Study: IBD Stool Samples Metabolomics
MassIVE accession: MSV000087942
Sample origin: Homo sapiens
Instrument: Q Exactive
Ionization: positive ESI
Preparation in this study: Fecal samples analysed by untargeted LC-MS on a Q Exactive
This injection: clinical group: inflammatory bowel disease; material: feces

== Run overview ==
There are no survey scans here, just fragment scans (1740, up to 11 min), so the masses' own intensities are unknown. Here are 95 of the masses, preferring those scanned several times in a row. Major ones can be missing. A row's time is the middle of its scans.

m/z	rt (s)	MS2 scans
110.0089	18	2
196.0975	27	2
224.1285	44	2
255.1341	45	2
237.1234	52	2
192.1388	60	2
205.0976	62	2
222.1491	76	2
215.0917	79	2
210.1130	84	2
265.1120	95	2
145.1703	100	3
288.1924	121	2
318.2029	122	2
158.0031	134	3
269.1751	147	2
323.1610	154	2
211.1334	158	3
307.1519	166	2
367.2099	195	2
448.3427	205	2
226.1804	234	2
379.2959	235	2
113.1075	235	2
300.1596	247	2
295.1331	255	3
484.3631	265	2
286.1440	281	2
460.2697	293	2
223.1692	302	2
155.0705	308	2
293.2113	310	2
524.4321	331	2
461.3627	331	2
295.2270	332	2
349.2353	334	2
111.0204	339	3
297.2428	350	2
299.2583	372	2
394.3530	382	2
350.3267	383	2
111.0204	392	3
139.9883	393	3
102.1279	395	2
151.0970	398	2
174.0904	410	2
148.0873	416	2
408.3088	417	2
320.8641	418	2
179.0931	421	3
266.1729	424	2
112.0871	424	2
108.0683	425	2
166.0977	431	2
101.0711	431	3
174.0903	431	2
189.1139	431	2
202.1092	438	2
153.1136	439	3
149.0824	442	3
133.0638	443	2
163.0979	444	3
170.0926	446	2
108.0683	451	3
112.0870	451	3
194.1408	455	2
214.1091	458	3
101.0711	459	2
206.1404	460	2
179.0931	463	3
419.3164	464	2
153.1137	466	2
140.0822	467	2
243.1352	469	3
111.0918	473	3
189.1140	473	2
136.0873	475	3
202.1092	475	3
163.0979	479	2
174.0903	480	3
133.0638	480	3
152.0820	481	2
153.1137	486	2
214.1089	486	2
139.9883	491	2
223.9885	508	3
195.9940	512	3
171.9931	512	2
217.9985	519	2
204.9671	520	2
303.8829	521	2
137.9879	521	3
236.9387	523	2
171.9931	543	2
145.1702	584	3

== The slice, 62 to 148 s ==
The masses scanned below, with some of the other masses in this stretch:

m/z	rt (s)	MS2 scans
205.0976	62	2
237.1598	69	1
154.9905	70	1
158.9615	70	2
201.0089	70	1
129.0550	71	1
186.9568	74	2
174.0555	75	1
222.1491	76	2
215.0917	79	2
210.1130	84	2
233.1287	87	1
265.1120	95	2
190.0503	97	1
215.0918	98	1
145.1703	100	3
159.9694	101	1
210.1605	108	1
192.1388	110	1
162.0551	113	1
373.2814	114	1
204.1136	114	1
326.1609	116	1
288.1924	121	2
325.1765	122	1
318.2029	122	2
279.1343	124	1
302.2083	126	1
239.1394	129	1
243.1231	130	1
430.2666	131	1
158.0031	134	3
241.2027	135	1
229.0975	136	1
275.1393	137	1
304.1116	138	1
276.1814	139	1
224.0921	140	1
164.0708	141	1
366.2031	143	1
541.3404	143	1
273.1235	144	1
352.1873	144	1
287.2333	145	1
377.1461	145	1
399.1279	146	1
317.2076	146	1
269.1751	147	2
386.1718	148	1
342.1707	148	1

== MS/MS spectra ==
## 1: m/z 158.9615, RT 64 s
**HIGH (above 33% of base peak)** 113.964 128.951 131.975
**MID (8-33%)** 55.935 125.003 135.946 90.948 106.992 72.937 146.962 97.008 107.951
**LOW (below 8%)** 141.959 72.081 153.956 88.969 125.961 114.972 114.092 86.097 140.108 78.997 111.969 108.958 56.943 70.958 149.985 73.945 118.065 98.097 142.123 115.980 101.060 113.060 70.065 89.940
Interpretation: Reads as salt cluster ion.

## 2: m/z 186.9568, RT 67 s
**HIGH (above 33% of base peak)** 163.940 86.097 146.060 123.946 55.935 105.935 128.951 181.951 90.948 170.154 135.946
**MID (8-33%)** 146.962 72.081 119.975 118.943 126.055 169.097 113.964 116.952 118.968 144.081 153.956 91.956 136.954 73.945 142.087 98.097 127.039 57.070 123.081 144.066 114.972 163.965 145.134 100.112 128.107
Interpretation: Reads as inorganic or metal-containing ion.

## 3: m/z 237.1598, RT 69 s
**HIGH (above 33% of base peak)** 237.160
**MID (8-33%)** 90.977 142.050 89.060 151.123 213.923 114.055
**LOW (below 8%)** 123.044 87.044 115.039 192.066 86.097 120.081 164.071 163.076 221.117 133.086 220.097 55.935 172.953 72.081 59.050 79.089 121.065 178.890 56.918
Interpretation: Tentative composition C13H21N2O2+. A better scan would help confirm this.

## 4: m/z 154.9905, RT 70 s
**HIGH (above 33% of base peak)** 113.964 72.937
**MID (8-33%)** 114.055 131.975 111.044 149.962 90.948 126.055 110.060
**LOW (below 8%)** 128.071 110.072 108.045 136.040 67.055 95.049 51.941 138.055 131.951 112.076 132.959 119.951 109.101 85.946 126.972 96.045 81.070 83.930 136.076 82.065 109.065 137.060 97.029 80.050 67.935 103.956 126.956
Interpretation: Likely iron adduct ion: FeC4H7N2O+.

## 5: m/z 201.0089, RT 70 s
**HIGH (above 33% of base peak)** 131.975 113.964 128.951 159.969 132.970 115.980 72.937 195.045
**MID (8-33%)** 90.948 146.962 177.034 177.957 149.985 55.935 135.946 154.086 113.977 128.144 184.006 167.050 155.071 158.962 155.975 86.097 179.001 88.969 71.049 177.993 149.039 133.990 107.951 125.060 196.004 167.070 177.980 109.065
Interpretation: Reads as inorganic or metal-containing ion.

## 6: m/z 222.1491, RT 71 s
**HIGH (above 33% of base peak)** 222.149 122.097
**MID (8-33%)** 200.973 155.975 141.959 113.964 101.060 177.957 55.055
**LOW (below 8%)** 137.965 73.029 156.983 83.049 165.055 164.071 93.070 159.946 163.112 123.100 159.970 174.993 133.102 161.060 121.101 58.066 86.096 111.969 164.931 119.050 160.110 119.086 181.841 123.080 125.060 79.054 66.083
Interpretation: Ion formula C13H20NO2+; adduct and structure open.

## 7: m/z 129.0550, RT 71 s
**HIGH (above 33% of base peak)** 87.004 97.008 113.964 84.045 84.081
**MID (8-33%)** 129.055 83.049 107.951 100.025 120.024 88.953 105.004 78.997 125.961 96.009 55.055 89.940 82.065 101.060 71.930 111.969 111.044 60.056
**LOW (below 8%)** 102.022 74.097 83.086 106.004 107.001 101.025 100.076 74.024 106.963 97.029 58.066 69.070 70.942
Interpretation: Precursor loses CO to 101.060, CH2O2 to 83.049, C2H2O3 to 55.055. Fragments with one fitting formula: 111.044 C6H7O2+, 101.060 C5H9O2+, 97.029 C5H5O2+, 84.045 C4H6NO+, 83.049 C5H7O+, 74.024 C2H4NO2+, 69.070 C5H9+, 55.055 C4H7+.

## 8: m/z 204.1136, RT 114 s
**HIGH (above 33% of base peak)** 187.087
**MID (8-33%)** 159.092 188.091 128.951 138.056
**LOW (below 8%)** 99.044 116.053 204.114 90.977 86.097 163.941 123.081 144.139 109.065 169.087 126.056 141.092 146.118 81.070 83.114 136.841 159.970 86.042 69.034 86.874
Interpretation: C11H14N3O+; most likely C11H13N3O as [M+H]+. No structure assigned.
Structure candidates for C11H13N3O [M+H]+, most likely first:
5-Carboxamidotryptamine, NCCc1c[nH]c2ccc(C(N)=O)cc12: 0.08
tryptophanamide, NC(=O)C(N)Cc1c[nH]c2ccccc12: 0.06
not listed: 0.86
Peaks:
109.065 = C7H9O+ (loss of C4H5N3)
123.081 = C8H11O+ (loss of C3H3N3)
159.092 = C10H11N2+ (loss of CH3NO)
187.087 = C11H11N2O+ (loss of NH3)
204.114 = C11H14N3O+ (precursor)

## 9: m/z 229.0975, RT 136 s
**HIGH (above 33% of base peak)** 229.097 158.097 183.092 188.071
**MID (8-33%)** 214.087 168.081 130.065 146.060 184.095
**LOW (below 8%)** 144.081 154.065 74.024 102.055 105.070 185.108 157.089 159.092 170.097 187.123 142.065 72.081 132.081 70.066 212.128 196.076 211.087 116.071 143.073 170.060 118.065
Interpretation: Ion formula C13H13N2O2+; adduct and structure open.
Peaks:
74.024 = C2H4NO2+
130.065 = C9H8N+ (loss of C4H5NO2)
144.081 = C10H10N+ (loss of C3H3NO2)
146.060 = C9H8NO+ (loss of C4H5NO)
154.065 = C11H8N+ (loss of C2H5NO2)
158.097 = C11H12N+ (loss of C2HNO2)
168.081 = C12H10N+ (loss of CH3NO2)
183.092 = C12H11N2+ (loss of CH2O2)
188.071 = C11H10NO2+ (loss of C2H3N)
229.097 = C13H13N2O2+ (precursor)

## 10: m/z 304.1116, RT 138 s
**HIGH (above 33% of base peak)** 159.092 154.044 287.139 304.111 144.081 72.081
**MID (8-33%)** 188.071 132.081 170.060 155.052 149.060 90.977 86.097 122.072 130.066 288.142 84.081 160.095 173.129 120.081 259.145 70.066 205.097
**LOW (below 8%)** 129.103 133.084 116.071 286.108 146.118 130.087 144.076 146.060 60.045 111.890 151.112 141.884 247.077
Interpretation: Fragments with one fitting formula: 159.092 C10H11N2+, 144.081 C10H10N+, 132.081 C9H10N+, 130.066 C9H8N+, 122.072 C6H8N3+, 120.081 C8H10N+, 116.071 C5H10NO2+, 86.097 C5H12N+, 84.081 C5H10N+, 72.081 C4H10N+, 70.066 C4H8N+.

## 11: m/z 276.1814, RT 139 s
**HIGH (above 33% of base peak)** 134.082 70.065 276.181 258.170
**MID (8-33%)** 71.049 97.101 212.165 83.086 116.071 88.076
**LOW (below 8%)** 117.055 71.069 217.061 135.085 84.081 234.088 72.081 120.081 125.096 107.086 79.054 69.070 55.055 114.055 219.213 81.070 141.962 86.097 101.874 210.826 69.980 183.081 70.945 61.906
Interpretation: C13H26NO5+; most likely C13H25NO5 as [M+H]+. No structure assigned.
Peaks:
70.065 = C4H8N+
71.049 = C4H7O+
72.081 = C4H10N+
83.086 = C6H11+
84.081 = C5H10N+
88.076 = C4H10NO+
97.101 = C7H13+
107.086 = C8H11+
116.071 = C5H10NO2+
117.055 = C5H9O3+
120.081 = C8H10N+
125.096 = C8H13O+
134.082 = C5H12NO3+
212.165 = C12H22NO2+ (loss of CH2O2 + H2O)
258.170 = C13H24NO4+ (loss of H2O)
276.181 = C13H26NO5+ (precursor)

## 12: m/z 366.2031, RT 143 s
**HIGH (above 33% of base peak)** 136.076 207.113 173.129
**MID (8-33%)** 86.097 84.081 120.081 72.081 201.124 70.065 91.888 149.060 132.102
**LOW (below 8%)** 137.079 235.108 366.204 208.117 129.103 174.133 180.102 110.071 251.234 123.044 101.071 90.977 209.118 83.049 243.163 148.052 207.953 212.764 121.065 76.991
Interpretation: C18H28N3O5+; most likely C18H27N3O5 as [M+H]+. No structure assigned.
Structure candidates for C18H27N3O5 [M+H]+, most likely first:
Ala-Tyr-Leu, CC(C)CC(NC(=O)C(Cc1ccc(O)cc1)NC(=O)C(C)N)C(=O)O: 0.05
Ala-Tyr-Ile, CCC(C)C(NC(=O)C(Cc1ccc(O)cc1)NC(=O)C(C)N)C(=O)O: 0.04
Tyr-Ala-Leu, CC(C)CC(NC(=O)C(C)NC(=O)C(N)Cc1ccc(O)cc1)C(=O)O: 0.04
not listed: 0.87
Peaks:
70.065 = C4H8N+
72.081 = C4H10N+
83.049 = C5H7O+
84.081 = C5H10N+
86.097 = C5H12N+
101.071 = C4H9N2O+
110.071 = C5H8N3+
120.081 = C8H10N+
123.044 = C7H7O2+
129.103 = C6H13N2O+
132.102 = C6H14NO2+
136.076 = C8H10NO+
149.060 = C9H9O2+
173.129 = C8H17N2O2+
180.102 = C10H14NO2+
201.124 = C9H17N2O3+
207.113 = C11H15N2O2+
235.108 = C12H15N2O3+
366.204 = C18H28N3O5+ (precursor)

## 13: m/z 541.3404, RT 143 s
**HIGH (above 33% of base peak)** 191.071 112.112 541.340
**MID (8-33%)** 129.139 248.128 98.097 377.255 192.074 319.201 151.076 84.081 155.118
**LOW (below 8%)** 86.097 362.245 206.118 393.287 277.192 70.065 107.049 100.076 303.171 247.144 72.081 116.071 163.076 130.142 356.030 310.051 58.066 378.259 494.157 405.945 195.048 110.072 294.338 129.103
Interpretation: C30H45N4O5+; most likely C30H44N4O5 as [M+H]+. No structure assigned.
Peaks:
70.065 = C4H8N+
84.081 = C5H10N+
86.097 = C5H12N+
98.097 = C6H12N+
107.049 = C7H7O+
112.112 = C7H14N+
129.139 = C7H17N2+
151.076 = C9H11O2+
155.118 = C8H15N2O+
191.071 = C11H11O3+
206.118 = C12H16NO2+
248.128 = C14H18NO3+
277.192 = C16H25N2O2+
319.201 = C18H27N2O3+
362.245 = C20H32N3O3+
377.255 = C20H33N4O3+
393.287 = C21H37N4O3+
541.340 = C30H45N4O5+ (precursor)

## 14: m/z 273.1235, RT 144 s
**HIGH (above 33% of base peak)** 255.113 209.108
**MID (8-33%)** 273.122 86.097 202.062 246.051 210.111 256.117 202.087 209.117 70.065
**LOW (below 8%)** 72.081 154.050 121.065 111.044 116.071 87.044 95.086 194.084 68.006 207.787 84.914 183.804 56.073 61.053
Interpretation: Ion formula C15H17N2O3+; adduct and structure open.
Peaks:
70.065 = C4H8N+
72.081 = C4H10N+
86.097 = C5H12N+
87.044 = C4H7O2+
95.086 = C7H11+
111.044 = C6H7O2+
116.071 = C5H10NO2+
121.065 = C8H9O+
154.050 = C7H8NO3+
202.087 = C12H12NO2+ (loss of C3H5NO)
209.108 = C14H13N2+ (loss of CH2O2 + H2O)
255.113 = C15H15N2O2+ (loss of H2O)
273.122 = C15H17N2O3+ (precursor)

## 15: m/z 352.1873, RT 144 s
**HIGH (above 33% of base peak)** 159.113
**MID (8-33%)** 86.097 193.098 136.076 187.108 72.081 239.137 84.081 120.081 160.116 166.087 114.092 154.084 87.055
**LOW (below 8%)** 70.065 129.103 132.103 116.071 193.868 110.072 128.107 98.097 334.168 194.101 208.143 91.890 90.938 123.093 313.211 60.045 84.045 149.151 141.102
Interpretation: [M+H]+ of C17H25N3O5; a weak lead is Val-Ser-Phe, CC(C)C(N)C(=O)NC(CO)C(=O)NC(Cc1ccccc1)C(=O)O or something close to it. Class: Polypeptides.
Peaks:
70.065 = C4H8N+
72.081 = C4H10N+
84.081 = C5H10N+
86.097 = C5H12N+
87.055 = C3H7N2O+
98.097 = C6H12N+
110.072 = C5H8N3+
114.092 = C6H12NO+
116.071 = C5H10NO2+
120.081 = C8H10N+
128.107 = C7H14NO+
129.103 = C6H13N2O+
132.103 = C6H14NO2+
136.076 = C8H10NO+
159.113 = C7H15N2O2+
166.087 = C9H12NO2+
187.108 = C8H15N2O3+
193.098 = C10H13N2O2+

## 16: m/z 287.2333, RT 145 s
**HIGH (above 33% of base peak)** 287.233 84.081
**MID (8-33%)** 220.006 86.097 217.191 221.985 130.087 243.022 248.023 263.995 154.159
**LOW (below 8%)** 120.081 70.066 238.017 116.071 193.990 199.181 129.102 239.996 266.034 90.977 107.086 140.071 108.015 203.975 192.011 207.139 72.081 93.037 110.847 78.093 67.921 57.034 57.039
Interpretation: Fragments with one fitting formula: 154.159 C10H20N+, 130.087 C6H12NO2+, 129.102 C6H13N2O+, 116.071 C5H10NO2+, 107.086 C8H11+, 86.097 C5H12N+, 84.081 C5H10N+, 72.081 C4H10N+, 70.066 C4H8N+, 57.034 C3H5O+.

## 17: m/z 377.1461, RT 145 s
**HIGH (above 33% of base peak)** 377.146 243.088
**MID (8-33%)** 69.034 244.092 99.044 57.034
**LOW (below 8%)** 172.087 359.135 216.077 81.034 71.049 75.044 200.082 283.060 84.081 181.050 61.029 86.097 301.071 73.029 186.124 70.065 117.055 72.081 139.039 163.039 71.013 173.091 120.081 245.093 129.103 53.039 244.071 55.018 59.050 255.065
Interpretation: C17H20N4O6, seen as [M+H]+. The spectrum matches Riboflavin, Cc1cc2nc3c(O)nc(=O)nc-3n(CC(O)C(O)C(O)CO)c2cc1C (MSI level 2).
Peaks:
53.039 = C4H5+
55.018 = C3H3O+
57.034 = C3H5O+
59.050 = C3H7O+
61.029 = C2H5O2+
69.034 = C4H5O+
71.013 = C3H3O2+
71.049 = C4H7O+
73.029 = C3H5O2+
75.044 = C3H7O2+
81.034 = C5H5O+
99.044 = C5H7O2+
117.055 = C5H9O3+
172.087 = C10H10N3+
200.082 = C11H10N3O+
216.077 = C11H10N3O2+
243.088 = C12H11N4O2+
244.071 = C12H10N3O3+
359.135 = C17H19N4O5+ (loss of H2O)
377.146 = C17H21N4O6+ (precursor)

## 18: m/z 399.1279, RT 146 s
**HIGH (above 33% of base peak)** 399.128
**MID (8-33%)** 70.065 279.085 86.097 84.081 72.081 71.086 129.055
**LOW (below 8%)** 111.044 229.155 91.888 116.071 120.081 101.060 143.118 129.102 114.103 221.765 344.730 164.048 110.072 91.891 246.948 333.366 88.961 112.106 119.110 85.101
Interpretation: Appears at about the same time as scan 17, and the two masses fit one molecule, C17H20N4O6, as [M+H]+ there and [M+Na]+ here. [M+Na]+ of C17H20N4O6; best candidate, uncertain: Riboflavin, Cc1cc2nc3c(=O)[nH]c(=O)nc-3n(CC(O)C(O)C(O)CO)c2cc1C. This ion alone may not settle the call.
Peaks:
70.065 = C4H8N+
71.086 = C5H11+
72.081 = C4H10N+
84.081 = C5H10N+
85.101 = C6H13+
86.097 = C5H12N+
101.060 = C5H9O2+
110.072 = C5H8N3+
111.044 = C6H7O2+
114.103 = C5H12N3+
116.071 = C5H10NO2+
120.081 = C8H10N+
129.055 = C6H9O3+
129.102 = C6H13N2O+
143.118 = C7H15N2O+
164.048 = C10H7NNa+
399.128 = C17H20N4NaO6+ (precursor)

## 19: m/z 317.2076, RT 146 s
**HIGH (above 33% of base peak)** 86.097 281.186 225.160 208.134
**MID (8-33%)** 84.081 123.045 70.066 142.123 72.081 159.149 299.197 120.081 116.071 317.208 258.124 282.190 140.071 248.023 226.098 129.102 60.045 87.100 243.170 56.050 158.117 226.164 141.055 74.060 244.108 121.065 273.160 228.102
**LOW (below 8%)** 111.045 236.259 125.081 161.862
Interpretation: Tentative composition C15H29N2O5+.
Peaks:
56.050 = C3H6N+
60.045 = C2H6NO+
70.066 = C4H8N+
72.081 = C4H10N+
74.060 = C3H8NO+
84.081 = C5H10N+
86.097 = C5H12N+
111.045 = C6H7O2+
116.071 = C5H10NO2+
120.081 = C8H10N+
121.065 = C8H9O+
123.045 = C7H7O2+
129.102 = C6H13N2O+
140.071 = C7H10NO2+
141.055 = C7H9O3+
142.123 = C8H16NO+
158.117 = C8H16NO2+
159.149 = C8H19N2O+
208.134 = C12H18NO2+
225.160 = C12H21N2O2+ (loss of C3H8O3)
243.170 = C12H23N2O3+ (loss of C3H6O2)
281.186 = C15H25N2O3+ (loss of 2 H2O)
299.197 = C15H27N2O4+ (loss of H2O)
317.208 = C15H29N2O5+ (precursor)

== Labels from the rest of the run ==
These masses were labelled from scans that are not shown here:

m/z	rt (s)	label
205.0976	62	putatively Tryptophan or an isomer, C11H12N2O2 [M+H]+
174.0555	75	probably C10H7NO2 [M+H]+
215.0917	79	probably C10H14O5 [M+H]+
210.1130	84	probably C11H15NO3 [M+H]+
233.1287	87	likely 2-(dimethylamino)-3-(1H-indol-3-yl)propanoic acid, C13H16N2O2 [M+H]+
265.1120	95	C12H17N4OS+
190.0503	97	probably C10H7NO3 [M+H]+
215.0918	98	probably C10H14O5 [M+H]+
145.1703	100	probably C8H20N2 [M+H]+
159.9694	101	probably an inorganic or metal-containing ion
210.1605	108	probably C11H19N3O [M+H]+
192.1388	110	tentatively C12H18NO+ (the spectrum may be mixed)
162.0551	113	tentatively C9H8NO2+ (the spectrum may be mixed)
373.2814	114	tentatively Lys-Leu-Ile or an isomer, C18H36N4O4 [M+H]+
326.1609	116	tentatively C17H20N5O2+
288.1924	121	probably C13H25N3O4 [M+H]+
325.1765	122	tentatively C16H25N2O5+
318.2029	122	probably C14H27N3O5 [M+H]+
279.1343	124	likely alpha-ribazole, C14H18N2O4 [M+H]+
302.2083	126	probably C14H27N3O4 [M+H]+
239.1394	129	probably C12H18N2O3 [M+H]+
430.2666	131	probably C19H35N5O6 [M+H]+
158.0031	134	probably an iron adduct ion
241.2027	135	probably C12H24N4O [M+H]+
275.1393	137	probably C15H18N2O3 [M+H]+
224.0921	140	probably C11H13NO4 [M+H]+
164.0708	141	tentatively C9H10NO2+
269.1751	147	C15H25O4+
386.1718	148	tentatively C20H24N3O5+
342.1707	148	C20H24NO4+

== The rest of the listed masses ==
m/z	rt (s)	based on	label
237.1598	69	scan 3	tentatively C13H21N2O2+
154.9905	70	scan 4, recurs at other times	probably an iron adduct ion (perhaps background, or a peak's tail)
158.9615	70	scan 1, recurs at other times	probably a salt cluster ion (perhaps background, or a peak's tail)
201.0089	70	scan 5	probably an inorganic or metal-containing ion
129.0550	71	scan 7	unassigned
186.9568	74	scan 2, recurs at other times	probably an inorganic or metal-containing ion (perhaps background, or a peak's tail)
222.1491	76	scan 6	probably C13H20NO2+
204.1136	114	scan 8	probably C11H13N3O [M+H]+
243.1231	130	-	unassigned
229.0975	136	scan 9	C13H13N2O2+
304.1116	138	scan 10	unassigned
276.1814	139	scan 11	probably C13H25NO5 [M+H]+
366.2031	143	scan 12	probably C18H27N3O5 [M+H]+
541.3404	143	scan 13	probably C30H44N4O5 [M+H]+
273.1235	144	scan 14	C15H17N2O3+
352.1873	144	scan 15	tentatively Val-Ser-Phe or an isomer, C17H25N3O5 [M+H]+
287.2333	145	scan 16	unassigned
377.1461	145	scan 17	putatively Riboflavin, C17H20N4O6 [M+H]+
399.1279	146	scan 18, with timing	probably [M+Na]+ of the molecule that gives 377.1461 (putatively Riboflavin)
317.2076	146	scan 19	tentatively C15H29N2O5+

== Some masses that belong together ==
- At 145 s, 2 masses probably come from one molecule, putatively Riboflavin (C17H20N4O6): 377.1461 [M+H]+ and 399.1279 [M+Na]+.